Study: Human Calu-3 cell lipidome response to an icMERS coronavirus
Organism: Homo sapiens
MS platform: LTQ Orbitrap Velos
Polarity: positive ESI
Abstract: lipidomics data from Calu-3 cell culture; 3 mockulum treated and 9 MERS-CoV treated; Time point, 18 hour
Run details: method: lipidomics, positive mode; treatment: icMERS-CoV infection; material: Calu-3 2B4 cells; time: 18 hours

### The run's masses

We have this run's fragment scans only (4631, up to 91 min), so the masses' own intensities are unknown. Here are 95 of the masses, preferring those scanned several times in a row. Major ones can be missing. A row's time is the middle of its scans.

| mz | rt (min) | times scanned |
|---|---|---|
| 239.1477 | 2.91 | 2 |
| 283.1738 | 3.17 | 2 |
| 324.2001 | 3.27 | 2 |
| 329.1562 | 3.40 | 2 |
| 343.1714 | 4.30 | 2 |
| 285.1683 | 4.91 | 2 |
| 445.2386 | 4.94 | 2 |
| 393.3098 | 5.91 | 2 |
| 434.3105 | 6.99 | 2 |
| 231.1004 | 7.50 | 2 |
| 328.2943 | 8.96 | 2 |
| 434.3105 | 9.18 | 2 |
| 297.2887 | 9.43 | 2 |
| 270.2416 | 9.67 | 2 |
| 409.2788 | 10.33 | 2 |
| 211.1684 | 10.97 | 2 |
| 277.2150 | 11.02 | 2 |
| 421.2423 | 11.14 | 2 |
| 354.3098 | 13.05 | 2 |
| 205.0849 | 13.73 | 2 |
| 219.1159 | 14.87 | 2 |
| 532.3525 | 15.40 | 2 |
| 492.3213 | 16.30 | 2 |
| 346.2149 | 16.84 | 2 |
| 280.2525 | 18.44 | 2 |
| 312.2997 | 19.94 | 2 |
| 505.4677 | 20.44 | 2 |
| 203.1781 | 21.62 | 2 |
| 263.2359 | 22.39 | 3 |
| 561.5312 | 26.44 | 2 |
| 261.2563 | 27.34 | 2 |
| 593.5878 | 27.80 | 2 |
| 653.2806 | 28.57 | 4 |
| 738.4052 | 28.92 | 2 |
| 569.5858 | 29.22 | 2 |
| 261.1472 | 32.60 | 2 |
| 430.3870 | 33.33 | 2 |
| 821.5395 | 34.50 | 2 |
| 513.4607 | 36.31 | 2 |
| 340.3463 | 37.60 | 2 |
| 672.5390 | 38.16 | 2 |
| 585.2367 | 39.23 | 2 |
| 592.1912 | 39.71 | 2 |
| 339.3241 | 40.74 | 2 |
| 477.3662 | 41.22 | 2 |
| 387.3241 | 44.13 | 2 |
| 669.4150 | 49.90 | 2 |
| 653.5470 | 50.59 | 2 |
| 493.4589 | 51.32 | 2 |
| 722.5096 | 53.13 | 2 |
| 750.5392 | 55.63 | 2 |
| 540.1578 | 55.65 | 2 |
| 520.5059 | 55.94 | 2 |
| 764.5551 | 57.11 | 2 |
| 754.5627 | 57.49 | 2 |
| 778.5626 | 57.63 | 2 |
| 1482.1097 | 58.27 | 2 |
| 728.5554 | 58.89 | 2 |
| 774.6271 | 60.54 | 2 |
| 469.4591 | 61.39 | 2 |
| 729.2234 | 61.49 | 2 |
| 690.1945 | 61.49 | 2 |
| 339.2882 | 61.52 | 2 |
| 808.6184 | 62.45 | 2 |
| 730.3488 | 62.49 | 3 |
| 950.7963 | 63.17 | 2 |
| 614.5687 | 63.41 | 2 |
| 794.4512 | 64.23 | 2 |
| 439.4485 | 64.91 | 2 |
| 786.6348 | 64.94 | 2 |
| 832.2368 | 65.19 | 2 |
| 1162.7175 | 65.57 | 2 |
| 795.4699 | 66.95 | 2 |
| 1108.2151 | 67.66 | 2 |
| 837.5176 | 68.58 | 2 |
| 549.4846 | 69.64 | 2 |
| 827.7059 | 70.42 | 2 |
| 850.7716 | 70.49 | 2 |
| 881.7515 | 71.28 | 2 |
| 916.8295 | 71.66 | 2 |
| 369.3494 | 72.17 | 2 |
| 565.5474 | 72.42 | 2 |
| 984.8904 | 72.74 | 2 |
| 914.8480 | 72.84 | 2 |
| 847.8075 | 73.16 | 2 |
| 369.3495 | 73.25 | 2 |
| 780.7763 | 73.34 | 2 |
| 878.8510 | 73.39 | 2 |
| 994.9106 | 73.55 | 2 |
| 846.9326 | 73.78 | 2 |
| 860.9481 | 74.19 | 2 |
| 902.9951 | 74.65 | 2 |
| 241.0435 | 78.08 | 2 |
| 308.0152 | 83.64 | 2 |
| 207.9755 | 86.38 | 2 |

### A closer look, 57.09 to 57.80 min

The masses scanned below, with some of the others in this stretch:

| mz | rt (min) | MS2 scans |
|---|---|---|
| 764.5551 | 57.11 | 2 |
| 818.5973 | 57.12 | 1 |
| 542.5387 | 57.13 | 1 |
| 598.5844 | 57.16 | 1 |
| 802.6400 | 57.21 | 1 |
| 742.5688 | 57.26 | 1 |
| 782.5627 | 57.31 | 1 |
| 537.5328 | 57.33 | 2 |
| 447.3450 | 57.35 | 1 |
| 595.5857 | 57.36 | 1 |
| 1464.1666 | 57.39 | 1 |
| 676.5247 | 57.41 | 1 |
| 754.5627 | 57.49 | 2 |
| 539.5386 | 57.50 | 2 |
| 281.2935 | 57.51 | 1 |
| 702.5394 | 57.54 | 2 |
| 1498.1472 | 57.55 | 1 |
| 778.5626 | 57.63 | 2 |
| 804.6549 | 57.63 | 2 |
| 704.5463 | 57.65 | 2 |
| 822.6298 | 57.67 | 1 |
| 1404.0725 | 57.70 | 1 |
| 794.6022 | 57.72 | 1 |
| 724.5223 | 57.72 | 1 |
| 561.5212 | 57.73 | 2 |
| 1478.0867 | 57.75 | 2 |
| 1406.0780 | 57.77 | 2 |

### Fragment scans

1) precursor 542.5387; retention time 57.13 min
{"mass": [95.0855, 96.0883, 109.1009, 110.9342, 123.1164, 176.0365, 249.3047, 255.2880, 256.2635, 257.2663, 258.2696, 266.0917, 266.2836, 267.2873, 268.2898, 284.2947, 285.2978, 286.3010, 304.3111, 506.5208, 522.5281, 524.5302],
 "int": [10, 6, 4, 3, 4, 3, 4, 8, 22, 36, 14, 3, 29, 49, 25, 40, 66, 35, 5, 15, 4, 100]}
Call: Precursor loses H2O to 524.5302, 2 H2O to 506.5208. By mass alone: 95.0855 C7H11+. No confident formula. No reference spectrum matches.

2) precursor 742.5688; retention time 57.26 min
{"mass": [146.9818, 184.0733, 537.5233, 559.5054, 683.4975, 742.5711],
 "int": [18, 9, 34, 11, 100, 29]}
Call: Ion formula probably C40H82NNaO7P+. Likely class: Glycerophospholipids.
Peaks:
  742.5711 = C40H82NNaO7P+ (precursor)
  683.4975 = C37H73NaO7P+ (loss of C3H9N)
  559.5054 = C35H68NaO3+
  537.5233 = C35H69O3+
  146.9818 = C2H5NaO4P+

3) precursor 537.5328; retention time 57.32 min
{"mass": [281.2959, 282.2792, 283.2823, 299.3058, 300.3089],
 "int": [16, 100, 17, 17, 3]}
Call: Tentatively N-[2-(hexadecanoylamino)ethyl]hexadecanamide, CCCCCCCCCCCCCCCC(=O)NCCNC(=O)CCCCCCCCCCCCCCC or a related isomer (C34H68N2O2, [M+H]+).
Peaks:
  299.3058 = C18H39N2O+
  282.2792 = C18H36NO+
  281.2959 = C18H37N2+

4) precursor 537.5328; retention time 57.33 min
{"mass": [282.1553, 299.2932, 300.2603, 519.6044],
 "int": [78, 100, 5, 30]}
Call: Ion formula probably C34H69N2O2+. Much of the strong signal is not assigned to this ion.

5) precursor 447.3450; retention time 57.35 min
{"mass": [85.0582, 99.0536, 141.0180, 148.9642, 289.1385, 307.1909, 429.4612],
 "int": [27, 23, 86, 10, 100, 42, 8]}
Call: Ion formula probably C28H47O4+. Much of the strong signal is not assigned to this ion.

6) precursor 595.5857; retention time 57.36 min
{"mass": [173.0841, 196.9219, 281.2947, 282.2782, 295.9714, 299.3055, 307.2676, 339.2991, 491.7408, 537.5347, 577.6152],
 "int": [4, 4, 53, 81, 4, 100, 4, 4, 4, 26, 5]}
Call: Formula candidates: C36H75N4O2+ 0.47. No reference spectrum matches.

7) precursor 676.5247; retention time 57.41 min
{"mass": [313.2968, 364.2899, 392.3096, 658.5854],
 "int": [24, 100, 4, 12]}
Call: Probably PE O-32:1, C37H74NO7P, as [M+H]+. This scan alone may not settle the call.

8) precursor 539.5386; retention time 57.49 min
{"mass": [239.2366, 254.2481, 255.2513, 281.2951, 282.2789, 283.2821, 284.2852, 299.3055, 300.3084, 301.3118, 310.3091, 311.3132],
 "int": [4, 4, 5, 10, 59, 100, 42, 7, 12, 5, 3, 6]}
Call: Ion formula probably C34H69N2O2+. The selected precursor is its M+2 isotope peak.

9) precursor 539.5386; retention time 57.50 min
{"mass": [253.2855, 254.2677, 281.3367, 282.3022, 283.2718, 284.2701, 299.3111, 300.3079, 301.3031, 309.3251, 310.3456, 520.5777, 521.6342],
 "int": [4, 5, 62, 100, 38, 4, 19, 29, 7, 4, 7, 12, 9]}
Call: Ion formula probably C34H69N2O2+. The selected precursor is its M+2 isotope peak.

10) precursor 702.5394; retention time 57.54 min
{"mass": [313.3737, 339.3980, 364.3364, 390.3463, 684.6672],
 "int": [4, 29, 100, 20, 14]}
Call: The ion is C39H77NO7P+. This scan alone may not settle the call.

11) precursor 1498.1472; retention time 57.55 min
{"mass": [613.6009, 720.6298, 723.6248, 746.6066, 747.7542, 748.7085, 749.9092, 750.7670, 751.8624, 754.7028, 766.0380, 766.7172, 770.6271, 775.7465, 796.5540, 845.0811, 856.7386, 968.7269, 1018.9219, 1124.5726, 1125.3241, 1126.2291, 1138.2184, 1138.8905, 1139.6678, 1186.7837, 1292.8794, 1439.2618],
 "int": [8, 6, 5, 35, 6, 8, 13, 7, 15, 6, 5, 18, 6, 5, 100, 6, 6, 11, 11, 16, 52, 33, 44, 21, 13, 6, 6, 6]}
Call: Ion formula probably C82H164NO17P2+. The selected precursor is its M+1 isotope peak.

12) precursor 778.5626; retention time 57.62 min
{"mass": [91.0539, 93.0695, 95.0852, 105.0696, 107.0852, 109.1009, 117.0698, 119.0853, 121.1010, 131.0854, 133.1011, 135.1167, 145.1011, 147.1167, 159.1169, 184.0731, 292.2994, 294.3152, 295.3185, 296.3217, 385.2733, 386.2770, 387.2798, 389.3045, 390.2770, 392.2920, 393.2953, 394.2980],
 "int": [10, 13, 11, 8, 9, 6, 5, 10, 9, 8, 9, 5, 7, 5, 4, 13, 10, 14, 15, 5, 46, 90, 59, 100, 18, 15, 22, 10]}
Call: By mass alone: 145.1011 C11H13+, 135.1167 C10H15+, 133.1011 C10H13+, 131.0854 C10H11+, 121.1010 C9H13+, 119.0853 C9H11+, 117.0698 C9H9+, 109.1009 C8H13+, 107.0852 C8H11+, 105.0696 C8H9+, 95.0852 C7H11+, 93.0695 C7H9+, 91.0539 C7H7+. No confident formula. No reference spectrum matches.

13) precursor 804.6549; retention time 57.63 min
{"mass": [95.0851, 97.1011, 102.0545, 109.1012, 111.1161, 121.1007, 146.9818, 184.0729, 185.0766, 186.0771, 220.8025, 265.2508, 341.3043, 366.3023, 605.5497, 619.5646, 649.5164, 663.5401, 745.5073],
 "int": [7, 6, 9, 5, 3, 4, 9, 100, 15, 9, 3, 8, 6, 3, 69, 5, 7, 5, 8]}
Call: By mass alone: 109.1012 C8H13+, 102.0545 C4H8NO2+, 97.1011 C7H13+, 95.0851 C7H11+. No confident formula. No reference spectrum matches.

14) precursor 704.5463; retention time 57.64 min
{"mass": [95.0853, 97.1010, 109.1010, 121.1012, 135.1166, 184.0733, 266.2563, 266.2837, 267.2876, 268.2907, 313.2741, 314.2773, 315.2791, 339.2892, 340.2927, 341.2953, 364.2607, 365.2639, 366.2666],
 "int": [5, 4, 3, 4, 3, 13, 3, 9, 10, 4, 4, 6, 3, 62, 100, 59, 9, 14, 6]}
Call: Ion formula probably C39H77NO7P+. The selected precursor is its M+2 isotope peak.

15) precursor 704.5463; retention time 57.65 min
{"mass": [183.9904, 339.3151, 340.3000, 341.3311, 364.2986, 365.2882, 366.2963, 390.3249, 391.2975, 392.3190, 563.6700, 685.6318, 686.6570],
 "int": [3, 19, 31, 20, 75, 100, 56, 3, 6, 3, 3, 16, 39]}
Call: Ion formula probably C39H77NO7P+. The selected precursor is its M+2 isotope peak.

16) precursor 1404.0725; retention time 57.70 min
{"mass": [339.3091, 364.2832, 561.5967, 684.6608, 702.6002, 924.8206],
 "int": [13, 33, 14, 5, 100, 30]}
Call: Ion formula probably C78H153N2O14P2+. Another ion of the same compound would help confirm this. Much of the strong signal is not assigned to this ion.

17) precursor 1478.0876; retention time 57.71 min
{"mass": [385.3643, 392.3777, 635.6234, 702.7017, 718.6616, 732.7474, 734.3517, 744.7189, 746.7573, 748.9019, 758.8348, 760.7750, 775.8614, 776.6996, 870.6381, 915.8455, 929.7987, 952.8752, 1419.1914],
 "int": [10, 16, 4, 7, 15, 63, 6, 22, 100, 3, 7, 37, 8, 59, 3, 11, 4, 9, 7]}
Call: Ion formula probably C82H156N2NaO14P2+. Another ion of the same compound would help confirm this. Much of the strong signal is not assigned to this ion.

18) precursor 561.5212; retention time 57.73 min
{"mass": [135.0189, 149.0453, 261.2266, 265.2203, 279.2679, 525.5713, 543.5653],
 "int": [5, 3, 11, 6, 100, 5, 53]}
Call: Likely formula C37H68O3 ([M+H]+, ion C37H69O3+). This scan alone may not settle the call.
Peaks:
  279.2679 = C19H35O+

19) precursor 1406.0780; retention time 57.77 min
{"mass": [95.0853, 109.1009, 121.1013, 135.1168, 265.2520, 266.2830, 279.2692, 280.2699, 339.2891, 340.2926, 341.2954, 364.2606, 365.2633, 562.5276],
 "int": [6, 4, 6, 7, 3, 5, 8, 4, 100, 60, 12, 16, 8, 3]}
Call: By mass alone: 135.1168 C10H15+, 121.1013 C9H13+, 95.0853 C7H11+. No confident formula. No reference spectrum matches.

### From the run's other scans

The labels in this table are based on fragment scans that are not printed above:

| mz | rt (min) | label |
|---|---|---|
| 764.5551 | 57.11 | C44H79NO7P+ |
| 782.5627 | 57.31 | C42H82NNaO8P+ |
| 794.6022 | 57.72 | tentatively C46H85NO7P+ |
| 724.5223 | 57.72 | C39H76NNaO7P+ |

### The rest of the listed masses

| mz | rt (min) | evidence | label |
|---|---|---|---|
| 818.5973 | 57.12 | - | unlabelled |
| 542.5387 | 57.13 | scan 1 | unlabelled |
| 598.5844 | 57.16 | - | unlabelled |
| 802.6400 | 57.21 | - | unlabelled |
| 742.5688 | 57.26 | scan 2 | tentatively C40H82NNaO7P+ |
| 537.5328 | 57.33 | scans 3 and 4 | tentatively N-[2-(hexadecanoylamino)ethyl]hexadecanamide or an isomer, C34H68N2O2 [M+H]+, usually a lab contaminant |
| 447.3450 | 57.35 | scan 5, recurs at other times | tentatively C28H47O4+ (the spectrum may be mixed) (perhaps background, or a peak's tail) |
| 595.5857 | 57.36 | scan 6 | unlabelled |
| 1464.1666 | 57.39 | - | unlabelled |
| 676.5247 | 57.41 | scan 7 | likely PE O-32:1, C37H74NO7P [M+H]+ |
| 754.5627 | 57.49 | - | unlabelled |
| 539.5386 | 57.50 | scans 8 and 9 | perhaps an isotope peak of C34H69N2O2+ |
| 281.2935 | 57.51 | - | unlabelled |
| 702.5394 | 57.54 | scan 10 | probably C39H77NO7P+ |
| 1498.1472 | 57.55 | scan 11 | perhaps an isotope peak of C82H164NO17P2+ |
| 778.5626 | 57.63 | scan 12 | unlabelled |
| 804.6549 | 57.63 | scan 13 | unlabelled |
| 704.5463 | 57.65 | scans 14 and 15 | perhaps an isotope peak of C39H77NO7P+ |
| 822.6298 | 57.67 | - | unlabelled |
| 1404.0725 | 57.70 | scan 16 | tentatively C78H153N2O14P2+ (the spectrum may be mixed) |
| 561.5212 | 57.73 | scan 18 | probably C37H68O3 [M+H]+ |
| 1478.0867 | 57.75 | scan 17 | tentatively C82H156N2NaO14P2+ (the spectrum may be mixed) |
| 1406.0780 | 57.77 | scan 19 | unlabelled |